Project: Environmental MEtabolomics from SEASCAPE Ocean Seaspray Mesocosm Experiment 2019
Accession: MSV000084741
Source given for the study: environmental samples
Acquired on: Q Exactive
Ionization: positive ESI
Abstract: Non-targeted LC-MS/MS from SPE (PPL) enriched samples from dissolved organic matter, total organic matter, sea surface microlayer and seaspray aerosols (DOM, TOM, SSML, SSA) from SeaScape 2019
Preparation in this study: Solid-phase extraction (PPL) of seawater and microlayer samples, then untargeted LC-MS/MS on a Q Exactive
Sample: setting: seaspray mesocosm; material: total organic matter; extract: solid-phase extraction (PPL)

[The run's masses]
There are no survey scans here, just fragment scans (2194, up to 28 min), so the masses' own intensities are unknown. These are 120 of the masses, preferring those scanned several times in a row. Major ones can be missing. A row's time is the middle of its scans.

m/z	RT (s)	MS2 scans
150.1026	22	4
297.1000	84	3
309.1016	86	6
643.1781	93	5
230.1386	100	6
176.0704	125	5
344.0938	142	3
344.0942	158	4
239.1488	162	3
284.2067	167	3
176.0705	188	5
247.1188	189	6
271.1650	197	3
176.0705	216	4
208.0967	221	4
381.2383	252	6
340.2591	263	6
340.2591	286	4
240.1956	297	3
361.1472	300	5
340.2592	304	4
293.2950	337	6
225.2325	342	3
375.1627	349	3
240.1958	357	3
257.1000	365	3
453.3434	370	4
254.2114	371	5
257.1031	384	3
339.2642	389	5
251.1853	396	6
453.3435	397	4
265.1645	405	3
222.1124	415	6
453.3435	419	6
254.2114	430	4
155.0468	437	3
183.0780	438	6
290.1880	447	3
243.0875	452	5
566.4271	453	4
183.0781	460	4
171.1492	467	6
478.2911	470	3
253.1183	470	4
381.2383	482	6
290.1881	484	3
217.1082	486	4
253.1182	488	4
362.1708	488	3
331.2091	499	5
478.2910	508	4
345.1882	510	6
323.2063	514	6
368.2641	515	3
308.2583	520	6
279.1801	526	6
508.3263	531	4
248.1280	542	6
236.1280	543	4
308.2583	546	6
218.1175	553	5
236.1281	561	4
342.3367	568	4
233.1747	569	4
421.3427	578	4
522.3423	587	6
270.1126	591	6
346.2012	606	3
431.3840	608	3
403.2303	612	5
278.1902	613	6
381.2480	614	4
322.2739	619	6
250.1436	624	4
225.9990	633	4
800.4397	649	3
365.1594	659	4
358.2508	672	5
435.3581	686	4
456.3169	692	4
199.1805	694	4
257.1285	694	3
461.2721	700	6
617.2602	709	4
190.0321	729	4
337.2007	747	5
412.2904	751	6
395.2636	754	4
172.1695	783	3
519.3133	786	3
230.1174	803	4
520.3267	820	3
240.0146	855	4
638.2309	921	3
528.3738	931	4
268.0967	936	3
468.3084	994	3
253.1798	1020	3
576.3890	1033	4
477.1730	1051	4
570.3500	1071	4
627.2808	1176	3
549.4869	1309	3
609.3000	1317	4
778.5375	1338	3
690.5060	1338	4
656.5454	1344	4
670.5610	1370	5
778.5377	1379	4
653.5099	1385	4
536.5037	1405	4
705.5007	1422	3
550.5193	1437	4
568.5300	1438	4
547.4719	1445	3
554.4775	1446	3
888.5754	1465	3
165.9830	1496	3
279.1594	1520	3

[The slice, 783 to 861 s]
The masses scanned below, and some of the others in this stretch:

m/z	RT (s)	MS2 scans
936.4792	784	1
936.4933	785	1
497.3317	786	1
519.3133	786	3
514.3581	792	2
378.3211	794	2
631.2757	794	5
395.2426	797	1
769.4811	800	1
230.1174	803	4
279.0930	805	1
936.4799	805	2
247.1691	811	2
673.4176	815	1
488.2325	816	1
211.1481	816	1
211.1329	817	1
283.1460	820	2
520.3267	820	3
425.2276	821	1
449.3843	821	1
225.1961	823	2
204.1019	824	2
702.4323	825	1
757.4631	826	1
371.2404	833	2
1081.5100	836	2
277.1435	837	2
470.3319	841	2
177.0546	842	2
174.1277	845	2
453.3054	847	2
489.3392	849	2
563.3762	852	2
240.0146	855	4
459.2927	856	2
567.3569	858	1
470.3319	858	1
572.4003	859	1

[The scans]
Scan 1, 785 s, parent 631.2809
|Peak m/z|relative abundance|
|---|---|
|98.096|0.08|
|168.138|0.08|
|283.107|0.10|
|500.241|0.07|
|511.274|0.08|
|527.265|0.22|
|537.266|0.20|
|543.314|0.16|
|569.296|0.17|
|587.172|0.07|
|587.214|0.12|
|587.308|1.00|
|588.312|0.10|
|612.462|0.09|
Low-mass fragments fit 168.138 C10H18NO+, 98.096 C6H12N+. Formula: undetermined. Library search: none.

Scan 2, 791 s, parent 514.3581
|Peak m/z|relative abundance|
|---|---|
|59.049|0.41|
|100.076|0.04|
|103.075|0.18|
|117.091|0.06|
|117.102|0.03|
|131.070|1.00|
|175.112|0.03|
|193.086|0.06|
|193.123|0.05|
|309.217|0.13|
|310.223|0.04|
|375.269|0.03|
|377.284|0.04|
Likely formula C24H48O10 ([M+NH4]+, ion C24H52NO10+). Estimated probability 0.93.
Peak assignments:
- 59.049: C3H7O+
- 103.075: C5H11O2+
- 117.091: C6H13O2+
- 131.070: C6H11O3+
- 193.086: C11H13O3+
- 193.123: C12H17O2+
Ranked candidates for C24H48O10 [M+NH4]+:
- CC(O)COC(C)COC(C)COC(C)COC(C)COC(C)COC(C)COC(C)C(=O)O (in silico) 16%
- CC(O)COC(C)COC(C)COC(C)C(=O)OC(C)COC(C)COC(C)COC(C)CO 8%
- CC(O)COC(C)COC(C)COC(C)COC(C)COC(C)COC(C)COCCC(=O)O 4%
- not listed 72%

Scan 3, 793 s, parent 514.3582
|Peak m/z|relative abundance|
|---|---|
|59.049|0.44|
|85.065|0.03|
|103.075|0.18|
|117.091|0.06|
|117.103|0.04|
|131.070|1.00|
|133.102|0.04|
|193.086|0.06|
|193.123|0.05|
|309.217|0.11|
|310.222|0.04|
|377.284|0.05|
Likely formula C24H48O10 ([M+NH4]+, ion C24H52NO10+). Estimated probability 0.94.
Peak assignments:
- 59.049: C3H7O+
- 103.075: C5H11O2+
- 117.091: C6H13O2+
- 131.070: C6H11O3+
- 193.086: C11H13O3+
- 193.123: C12H17O2+
Ranked candidates for C24H48O10 [M+NH4]+:
- CC(O)COC(C)COC(C)COC(C)COC(C)COC(C)COC(C)COC(C)C(=O)O (in silico) 16%
- CC(O)COC(C)COC(C)COC(C)C(=O)OC(C)COC(C)COC(C)COC(C)CO 8%
- CC(O)COC(C)COC(C)COC(C)COC(C)COC(C)COC(C)COCCC(=O)O 4%
- not listed 72%

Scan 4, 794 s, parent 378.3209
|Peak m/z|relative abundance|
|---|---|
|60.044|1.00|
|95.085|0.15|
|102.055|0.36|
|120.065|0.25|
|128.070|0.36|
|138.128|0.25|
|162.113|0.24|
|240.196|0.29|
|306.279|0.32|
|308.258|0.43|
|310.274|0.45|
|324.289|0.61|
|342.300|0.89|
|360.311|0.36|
The ion is C20H44NO5+. Estimated probability 0.99.
Peak assignments:
- 60.044: C2H6NO+
- 95.085: C7H11+
- 102.055: C4H8NO2+
- 120.065: C4H10NO3+
- 128.070: C6H10NO2+
- 138.128: C9H16N+
- 162.113: C7H16NO3+
- 306.279: C20H36NO+
- 308.258: C19H34NO2+
- 310.274: C19H36NO2+
- 324.289: C20H38NO2+
- 342.300: C20H40NO3+
- 360.311: C20H42NO4+

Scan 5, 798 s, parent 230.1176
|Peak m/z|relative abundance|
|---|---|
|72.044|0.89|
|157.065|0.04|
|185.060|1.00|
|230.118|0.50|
Likely formula C14H15NO2 ([M+H]+, ion C14H16NO2+). Estimated probability 1.00.
Peak assignments:
- 72.044: C3H6NO+
- 157.065: C11H9O+
- 185.060: C12H9O2+
- 230.118: precursor
Ranked candidates for C14H15NO2 [M+H]+:
- Cc1oc(-c2ccccc2)cc1C(=O)N(C)C (in silico) 15%
- not listed 85%

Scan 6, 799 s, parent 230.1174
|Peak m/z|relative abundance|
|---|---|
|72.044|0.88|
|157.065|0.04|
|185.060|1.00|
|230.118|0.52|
Likely formula C14H15NO2 ([M+H]+, ion C14H16NO2+). Estimated probability 1.00.
Peak assignments:
- 72.044: C3H6NO+
- 157.065: C11H9O+
- 185.060: C12H9O2+
- 230.118: precursor
Ranked candidates for C14H15NO2 [M+H]+:
- Cc1oc(-c2ccccc2)cc1C(=O)N(C)C (in silico) 15%
- not listed 85%

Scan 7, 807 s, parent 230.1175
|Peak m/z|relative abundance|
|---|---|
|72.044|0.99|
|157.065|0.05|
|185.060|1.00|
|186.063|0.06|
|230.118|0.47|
Likely formula C14H15NO2 ([M+H]+, ion C14H16NO2+). Estimated probability 1.00.
Peak assignments:
- 72.044: C3H6NO+
- 157.065: C11H9O+
- 185.060: C12H9O2+
- 230.118: precursor
Ranked candidates for C14H15NO2 [M+H]+:
- Cc1oc(-c2ccccc2)cc1C(=O)N(C)C (in silico) 15%
- not listed 85%

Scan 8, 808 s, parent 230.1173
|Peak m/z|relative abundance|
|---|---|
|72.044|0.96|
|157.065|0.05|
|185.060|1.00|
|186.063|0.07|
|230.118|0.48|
Likely formula C14H15NO2 ([M+H]+, ion C14H16NO2+). Estimated probability 1.00.
Peak assignments:
- 72.044: C3H6NO+
- 157.065: C11H9O+
- 185.060: C12H9O2+
- 230.118: precursor
Ranked candidates for C14H15NO2 [M+H]+:
- Cc1oc(-c2ccccc2)cc1C(=O)N(C)C (in silico) 15%
- not listed 85%

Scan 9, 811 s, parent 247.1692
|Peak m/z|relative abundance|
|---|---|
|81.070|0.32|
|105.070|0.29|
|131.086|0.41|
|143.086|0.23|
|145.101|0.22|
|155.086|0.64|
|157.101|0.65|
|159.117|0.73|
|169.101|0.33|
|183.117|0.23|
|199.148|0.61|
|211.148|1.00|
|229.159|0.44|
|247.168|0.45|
The ion is C16H23O2+. Estimated probability 0.99.
Peak assignments:
- 81.070: C6H9+
- 105.070: C8H9+
- 131.086: C10H11+
- 143.086: C11H11+
- 145.101: C11H13+
- 157.101: C12H13+
- 159.117: C12H15+
- 169.101: C13H13+
- 183.117: C14H15+
- 199.148: C15H19+
- 211.148: C16H19+
- 229.159: C16H21O+
- 247.168: precursor

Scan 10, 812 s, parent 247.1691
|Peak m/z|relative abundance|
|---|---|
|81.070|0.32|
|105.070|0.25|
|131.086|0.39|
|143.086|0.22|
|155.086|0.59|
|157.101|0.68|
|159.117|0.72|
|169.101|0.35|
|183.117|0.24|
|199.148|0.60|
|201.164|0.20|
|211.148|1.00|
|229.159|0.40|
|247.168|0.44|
The ion is C16H23O2+. Estimated probability 0.99.
Peak assignments:
- 81.070: C6H9+
- 105.070: C8H9+
- 131.086: C10H11+
- 143.086: C11H11+
- 157.101: C12H13+
- 159.117: C12H15+
- 169.101: C13H13+
- 183.117: C14H15+
- 199.148: C15H19+
- 201.164: C15H21+
- 211.148: C16H19+
- 229.159: C16H21O+
- 247.168: precursor

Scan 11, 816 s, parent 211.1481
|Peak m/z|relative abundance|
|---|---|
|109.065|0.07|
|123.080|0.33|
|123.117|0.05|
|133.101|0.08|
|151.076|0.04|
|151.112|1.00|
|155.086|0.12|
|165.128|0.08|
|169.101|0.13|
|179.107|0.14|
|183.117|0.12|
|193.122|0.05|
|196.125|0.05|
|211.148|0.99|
Best ion formula, uncertain: C16H19+. This spectrum alone may not be enough to confirm it.

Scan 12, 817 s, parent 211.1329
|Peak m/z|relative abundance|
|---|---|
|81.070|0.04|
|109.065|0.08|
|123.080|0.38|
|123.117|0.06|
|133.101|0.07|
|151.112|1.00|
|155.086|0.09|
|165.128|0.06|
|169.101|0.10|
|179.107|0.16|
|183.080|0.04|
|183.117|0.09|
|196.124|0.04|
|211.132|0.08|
The ion is C12H19O3+. Estimated probability 1.00.
Peak assignments:
- 109.065: C7H9O+
- 123.080: C8H11O+
- 123.117: C9H15+
- 133.101: C10H13+
- 151.112: C10H15O+
- 165.128: C11H17O+
- 179.107: C11H15O2+
- 211.132: precursor

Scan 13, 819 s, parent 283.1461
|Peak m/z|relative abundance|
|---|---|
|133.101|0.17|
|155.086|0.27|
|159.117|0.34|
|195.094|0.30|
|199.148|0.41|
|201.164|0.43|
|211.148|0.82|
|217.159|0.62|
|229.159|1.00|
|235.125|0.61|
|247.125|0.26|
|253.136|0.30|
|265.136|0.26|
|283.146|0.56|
Best ion formula, uncertain: C16H24ClO2+. Estimated probability 0.59.
Peak assignments:
- 133.101: C10H13+
- 155.086: C12H11+
- 159.117: C12H15+
- 195.094: C12H16Cl+
- 199.148: C15H19+
- 201.164: C15H21+
- 211.148: C16H19+
- 217.159: C15H21O+
- 229.159: C16H21O+
- 235.125: C15H20Cl+
- 247.125: C16H20Cl+
- 253.136: C15H22ClO+
- 265.136: C16H22ClO+
- 283.146: precursor

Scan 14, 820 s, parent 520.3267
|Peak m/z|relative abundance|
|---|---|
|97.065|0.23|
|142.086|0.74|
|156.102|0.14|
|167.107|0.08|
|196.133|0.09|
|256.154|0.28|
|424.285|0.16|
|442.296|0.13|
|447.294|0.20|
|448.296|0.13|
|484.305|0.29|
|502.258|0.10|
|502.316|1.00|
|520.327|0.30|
The ion is C29H46NO7+. Estimated probability 0.93.
Peak assignments:
- 97.065: C6H9O+
- 142.086: C7H12NO2+
- 156.102: C8H14NO2+
- 167.107: C10H15O2+
- 196.133: C11H18NO2+
- 256.154: C13H22NO4+
- 424.285: C27H38NO3+
- 442.296: C27H40NO4+
- 484.305: C29H42NO5+
- 502.316: C29H44NO6+
- 520.327: precursor

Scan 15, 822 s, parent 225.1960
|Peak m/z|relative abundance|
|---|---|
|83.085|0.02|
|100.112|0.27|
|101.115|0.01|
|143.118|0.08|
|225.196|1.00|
C13H24N2O, seen as [M+H]+; assigned to Dicyclohexylurea, O=C(NC1CCCCC1)NC1CCCCC1. Estimated probability 0.98.
Peak assignments:
- 83.085: C6H11+
- 100.112: C6H14N+
- 143.118: C7H15N2O+
- 225.196: precursor
Ranked candidates for C13H24N2O [M+H]+:
- Dicyclohexylurea, O=C(NC1CCCCC1)NC1CCCCC1 98%
- not listed 2%

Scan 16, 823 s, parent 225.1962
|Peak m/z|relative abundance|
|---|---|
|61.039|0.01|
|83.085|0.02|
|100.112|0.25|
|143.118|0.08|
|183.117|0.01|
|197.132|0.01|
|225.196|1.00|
The ion is C13H25N2O+. Estimated probability 1.00.
Peak assignments:
- 83.085: C6H11+
- 100.112: C6H14N+
- 143.118: C7H15N2O+
- 225.196: precursor

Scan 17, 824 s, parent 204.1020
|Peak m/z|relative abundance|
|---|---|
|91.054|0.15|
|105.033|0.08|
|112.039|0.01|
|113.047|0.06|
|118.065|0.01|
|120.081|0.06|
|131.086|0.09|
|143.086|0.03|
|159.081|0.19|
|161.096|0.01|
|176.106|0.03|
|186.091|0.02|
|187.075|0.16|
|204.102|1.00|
Likely formula C12H13NO2 ([M+H]+, ion C12H14NO2+). Estimated probability 0.86.
Peak assignments:
- 91.054: C7H7+
- 105.033: C7H5O+
- 112.039: C5H6NO2+
- 118.065: C8H8N+
- 120.081: C8H10N+
- 131.086: C10H11+
- 143.086: C11H11+
- 159.081: C11H11O+
- 161.096: C11H13O+
- 176.106: C11H14NO+
- 186.091: C12H12NO+
- 187.075: C12H11O2+
- 204.102: precursor

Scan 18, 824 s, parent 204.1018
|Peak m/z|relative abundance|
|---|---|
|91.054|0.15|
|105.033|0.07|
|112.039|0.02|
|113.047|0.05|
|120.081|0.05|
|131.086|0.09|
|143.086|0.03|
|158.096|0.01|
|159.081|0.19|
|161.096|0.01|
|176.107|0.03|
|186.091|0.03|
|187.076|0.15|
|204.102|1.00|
Likely formula C12H13NO2 ([M+H]+, ion C12H14NO2+). Estimated probability 0.86.
Peak assignments:
- 91.054: C7H7+
- 105.033: C7H5O+
- 112.039: C5H6NO2+
- 120.081: C8H10N+
- 131.086: C10H11+
- 143.086: C11H11+
- 158.096: C11H12N+
- 159.081: C11H11O+
- 161.096: C11H13O+
- 176.107: C11H14NO+
- 186.091: C12H12NO+
- 187.076: C12H11O2+
- 204.102: precursor

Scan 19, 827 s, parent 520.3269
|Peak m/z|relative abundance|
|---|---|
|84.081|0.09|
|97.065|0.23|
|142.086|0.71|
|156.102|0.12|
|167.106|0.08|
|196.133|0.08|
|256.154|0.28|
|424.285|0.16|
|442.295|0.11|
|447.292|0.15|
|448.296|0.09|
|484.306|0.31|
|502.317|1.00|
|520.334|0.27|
The ion is C29H46NO7+. Estimated probability 0.93.
Peak assignments:
- 84.081: C5H10N+
- 97.065: C6H9O+
- 142.086: C7H12NO2+
- 156.102: C8H14NO2+
- 167.106: C10H15O2+
- 196.133: C11H18NO2+
- 256.154: C13H22NO4+
- 424.285: C27H38NO3+
- 442.295: C27H40NO4+
- 484.306: C29H42NO5+
- 502.317: C29H44NO6+

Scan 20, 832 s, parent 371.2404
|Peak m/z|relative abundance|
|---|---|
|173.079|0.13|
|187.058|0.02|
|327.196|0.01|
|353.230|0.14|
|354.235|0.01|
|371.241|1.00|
Likely formula C18H36O6 ([M+Na]+, ion C18H36NaO6+). Estimated probability 0.99.
Peak assignments:
- 173.079: C6H14NaO4+
- 187.058: C6H12NaO5+
- 353.230: C18H34NaO5+
- 371.241: precursor

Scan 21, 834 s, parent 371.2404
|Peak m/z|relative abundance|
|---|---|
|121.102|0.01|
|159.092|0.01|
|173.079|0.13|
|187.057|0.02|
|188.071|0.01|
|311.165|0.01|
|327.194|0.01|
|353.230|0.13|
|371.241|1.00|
Likely formula C18H36O6 ([M+Na]+, ion C18H36NaO6+). Estimated probability 0.98.
Peak assignments:
- 173.079: C6H14NaO4+
- 187.057: C6H12NaO5+
- 353.230: C18H34NaO5+
- 371.241: precursor

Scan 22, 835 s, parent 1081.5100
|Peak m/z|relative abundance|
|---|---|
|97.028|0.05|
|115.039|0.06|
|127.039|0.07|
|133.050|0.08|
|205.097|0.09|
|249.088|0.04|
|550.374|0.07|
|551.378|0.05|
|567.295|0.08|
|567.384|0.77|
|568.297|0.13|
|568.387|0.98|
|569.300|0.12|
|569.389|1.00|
Low-mass fragments fit 133.050 C5H9O4+, 127.039 C6H7O3+, 115.039 C5H7O3+. Formula: undetermined. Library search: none.

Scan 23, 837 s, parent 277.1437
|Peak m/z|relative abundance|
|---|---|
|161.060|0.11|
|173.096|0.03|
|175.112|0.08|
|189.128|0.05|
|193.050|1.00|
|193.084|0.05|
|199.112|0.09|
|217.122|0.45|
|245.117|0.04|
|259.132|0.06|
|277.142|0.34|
The ion is C16H21O4+. Estimated probability 0.98.
Peak assignments:
- 161.060: C10H9O2+
- 175.112: C12H15O+
- 189.128: C13H17O+
- 193.050: C10H9O4+
- 199.112: C14H15O+
- 217.122: C14H17O2+
- 245.117: C15H17O3+
- 259.132: C16H19O3+
- 277.142: precursor

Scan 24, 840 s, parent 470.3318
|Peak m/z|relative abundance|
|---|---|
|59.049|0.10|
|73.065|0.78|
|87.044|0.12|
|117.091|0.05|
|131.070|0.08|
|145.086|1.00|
Likely formula C22H44O9 ([M+NH4]+, ion C22H48NO9+). Estimated probability 0.90.
Peak assignments:
- 59.049: C3H7O+
- 73.065: C4H9O+
- 87.044: C4H7O2+
- 117.091: C6H13O2+
- 131.070: C6H11O3+
- 145.086: C7H13O3+

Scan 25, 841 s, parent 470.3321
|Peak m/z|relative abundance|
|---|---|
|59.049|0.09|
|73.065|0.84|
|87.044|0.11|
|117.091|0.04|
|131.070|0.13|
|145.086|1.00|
Likely formula C22H44O9 ([M+NH4]+, ion C22H48NO9+). Estimated probability 0.90.
Peak assignments:
- 59.049: C3H7O+
- 73.065: C4H9O+
- 87.044: C4H7O2+
- 131.070: C6H11O3+
- 145.086: C7H13O3+

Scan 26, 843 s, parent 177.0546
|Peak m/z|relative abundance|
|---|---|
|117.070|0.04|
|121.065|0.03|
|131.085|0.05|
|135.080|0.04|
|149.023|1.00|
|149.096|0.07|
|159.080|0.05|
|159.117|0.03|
Tentatively Monoethyl phthalate, CCOC(=O)c1ccccc1C(=O)O (C10H10O4, [M+H-H2O]+). Estimated probability 0.65.
Peak assignments:
- 149.023: C8H5O3+
Ranked candidates for C10H10O4 [M+H-H2O]+:
- Monoethyl phthalate, CCOC(=O)c1ccccc1C(=O)O 65%
- not listed 35%

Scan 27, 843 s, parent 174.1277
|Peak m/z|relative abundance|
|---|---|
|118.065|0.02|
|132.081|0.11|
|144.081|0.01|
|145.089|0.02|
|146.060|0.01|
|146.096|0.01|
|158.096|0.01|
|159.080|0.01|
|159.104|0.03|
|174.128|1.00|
Level 2: 2,2,4-Trimethyl-1,2-dihydroquinoline | C12H15N | [M+H]+ | CC1=CC(C)(C)Nc2ccccc21.
Peak assignments:
- 118.065: C8H8N+
- 132.081: C9H10N+
- 144.081: C10H10N+
- 145.089: C10H11N+•
- 158.096: C11H12N+
- 159.104: C11H13N+•
- 174.128: precursor

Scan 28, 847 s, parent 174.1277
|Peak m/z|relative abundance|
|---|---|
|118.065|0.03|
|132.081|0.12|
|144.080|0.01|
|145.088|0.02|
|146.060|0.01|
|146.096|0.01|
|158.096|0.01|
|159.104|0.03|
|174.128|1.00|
[M+H]+, C12H15N, CC1=CC(C)(C)Nc2ccccc21, 2,2,4-Trimethyl-1,2-dihydroquinoline [level 2].
Peak assignments:
- 118.065: C8H8N+
- 132.081: C9H10N+
- 144.080: C10H10N+
- 145.088: C10H11N+•
- 158.096: C11H12N+
- 159.104: C11H13N+•
- 174.128: precursor

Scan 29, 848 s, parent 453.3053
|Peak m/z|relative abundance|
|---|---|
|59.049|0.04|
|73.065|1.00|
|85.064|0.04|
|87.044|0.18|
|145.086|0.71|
Best ion formula, uncertain: C22H45O9+. Another ion of the same compound would help confirm this. Estimated probability 0.74.
Peak assignments:
- 73.065: C4H9O+
- 87.044: C4H7O2+
- 145.086: C7H13O3+

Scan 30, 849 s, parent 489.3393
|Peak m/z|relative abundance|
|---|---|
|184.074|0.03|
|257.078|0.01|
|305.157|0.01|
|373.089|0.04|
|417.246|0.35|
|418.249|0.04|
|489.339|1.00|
Likely formula C24H50O8 ([M+Na]+, ion C24H50NaO8+). Estimated probability 0.76.
Peak assignments:
- 417.246: C19H38NaO8+
- 489.339: precursor
Ranked candidates for C24H50O8 [M+Na]+:
- OCCCCCCCCCCCCOCCOCCOCCOCCOCCOCCO 22%
- CCCCCCCCCCOCCOCCOCCOCCOCCOCCOCCO 18%
- CCCCCCCCCCC(O)COCCOCCOCCOCCOCCOCCO 10%
- CC(C)CCCCCCCOCCOCCOCCOCCOCCOCCOCCO 7%
- not listed 43%

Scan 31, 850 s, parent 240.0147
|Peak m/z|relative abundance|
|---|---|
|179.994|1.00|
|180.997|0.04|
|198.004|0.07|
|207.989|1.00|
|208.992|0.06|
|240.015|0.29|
Likely methyl 2-(1,3-benzothiazol-2-ylsulfanyl)acetate, COC(=O)CSc1nc2ccccc2s1 (C10H9NO2S2, [M+H]+). Estimated probability 0.80.
Peak assignments:
- 179.994: C8H6NS2+
- 198.004: C8H8NOS2+
- 207.989: C9H6NOS2+
- 240.015: precursor
Ranked candidates for C10H9NO2S2 [M+H]+:
- methyl 2-(1,3-benzothiazol-2-ylsulfanyl)acetate, COC(=O)CSc1nc2ccccc2s1 80%
- not listed 20%

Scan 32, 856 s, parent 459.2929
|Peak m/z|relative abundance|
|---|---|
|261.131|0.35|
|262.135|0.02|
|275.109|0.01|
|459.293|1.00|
Likely formula C22H44O8 ([M+Na]+, ion C22H44NaO8+). Estimated probability 0.98.
Peak assignments:
- 261.131: C10H22NaO6+
- 459.293: precursor

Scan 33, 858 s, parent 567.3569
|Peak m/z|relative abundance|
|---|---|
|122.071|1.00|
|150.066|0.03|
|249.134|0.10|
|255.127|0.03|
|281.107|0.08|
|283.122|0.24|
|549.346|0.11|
Mass differences fit H2O to 549.346. Low-mass fragments fit 122.071 C6H8N3+. Formula: undetermined. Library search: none.

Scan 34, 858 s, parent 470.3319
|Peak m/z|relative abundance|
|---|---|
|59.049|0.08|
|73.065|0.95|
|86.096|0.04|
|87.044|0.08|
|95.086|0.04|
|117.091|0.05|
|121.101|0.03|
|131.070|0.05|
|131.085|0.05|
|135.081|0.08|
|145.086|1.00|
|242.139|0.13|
Likely formula C22H44O9 ([M+NH4]+, ion C22H48NO9+). Estimated probability 0.89.
Peak assignments:
- 59.049: C3H7O+
- 73.065: C4H9O+
- 87.044: C4H7O2+
- 117.091: C6H13O2+
- 131.070: C6H11O3+
- 131.085: C10H11+
- 135.081: C9H11O+
- 145.086: C7H13O3+
- 242.139: C12H20NO4+

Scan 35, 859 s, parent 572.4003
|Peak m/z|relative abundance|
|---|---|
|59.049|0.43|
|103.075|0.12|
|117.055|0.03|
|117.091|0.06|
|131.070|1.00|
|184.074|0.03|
Likely formula C27H54O11 ([M+NH4]+, ion C27H58NO11+). Estimated probability 0.99.
Peak assignments:
- 59.049: C3H7O+
- 103.075: C5H11O2+
- 117.091: C6H13O2+
- 131.070: C6H11O3+
Ranked candidates for C27H54O11 [M+NH4]+:
- CC(O)COC(C)COC(C)COC(C)COC(C)COC(C)COC(C)COC(C)COC(C)C(=O)O (in silico) 10%
- CC(O)COC(C)COC(C)COC(C)C(=O)OC(C)COC(C)COC(C)COC(C)COC(C)CO 8%
- CC(O)COC(C)COC(C)COC(C)COC(C)COC(C)COC(C)COC(C)COCCC(=O)O 7%
- not listed 75%

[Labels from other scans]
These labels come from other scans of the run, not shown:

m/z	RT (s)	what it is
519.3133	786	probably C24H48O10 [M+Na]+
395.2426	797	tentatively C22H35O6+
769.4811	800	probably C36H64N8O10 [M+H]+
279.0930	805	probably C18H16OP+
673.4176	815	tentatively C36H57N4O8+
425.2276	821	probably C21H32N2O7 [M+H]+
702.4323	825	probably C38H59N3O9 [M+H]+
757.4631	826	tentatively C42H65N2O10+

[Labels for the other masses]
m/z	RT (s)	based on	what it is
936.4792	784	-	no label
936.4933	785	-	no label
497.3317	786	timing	probably [M+H]+ of the molecule that gives 519.3133 (C24H48O10)
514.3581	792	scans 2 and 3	probably C24H48O10 [M+NH4]+
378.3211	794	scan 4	C20H44NO5+
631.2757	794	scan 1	no label
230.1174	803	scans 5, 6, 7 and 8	probably C14H15NO2 [M+H]+
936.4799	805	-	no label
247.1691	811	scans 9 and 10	C16H23O2+
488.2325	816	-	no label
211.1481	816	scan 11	tentatively C16H19+
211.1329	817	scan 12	C12H19O3+
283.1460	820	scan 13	tentatively C16H24ClO2+
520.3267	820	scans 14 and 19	C29H46NO7+
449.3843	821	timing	probably [2M+H]+ of the molecule that gives 225.1961 (Dicyclohexylurea), usually a lab contaminant
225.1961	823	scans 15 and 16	Dicyclohexylurea, C13H24N2O [M+H]+, usually a lab contaminant
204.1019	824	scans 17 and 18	probably C12H13NO2 [M+H]+
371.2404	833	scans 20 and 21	probably C18H36O6 [M+Na]+
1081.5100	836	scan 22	no label
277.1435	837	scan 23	C16H21O4+
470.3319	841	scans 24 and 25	probably C22H44O9 [M+NH4]+
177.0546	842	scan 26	tentatively Monoethyl phthalate, C10H10O4 [M+H-H2O]+, usually a lab contaminant
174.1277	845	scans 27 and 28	putatively 2,2,4-Trimethyl-1,2-dihydroquinoline, C12H15N [M+H]+, usually a lab contaminant
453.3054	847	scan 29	tentatively C22H45O9+
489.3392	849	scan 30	probably C24H50O8 [M+Na]+
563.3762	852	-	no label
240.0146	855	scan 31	likely methyl 2-(1,3-benzothiazol-2-ylsulfanyl)acetate, C10H9NO2S2 [M+H]+, usually a lab contaminant
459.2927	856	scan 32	probably C22H44O8 [M+Na]+
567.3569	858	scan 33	no label
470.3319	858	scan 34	probably C22H44O9 [M+NH4]+
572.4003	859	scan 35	probably C27H54O11 [M+NH4]+

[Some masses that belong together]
- At 786 s, 2 masses probably come from one molecule, C24H48O10: 519.3133 [M+Na]+ and 497.3317 [M+H]+.
- At 823 s, 2 masses probably come from one molecule, Dicyclohexylurea (C13H24N2O), usually a lab contaminant: 225.1961 [M+H]+ and 449.3843 [2M+H]+.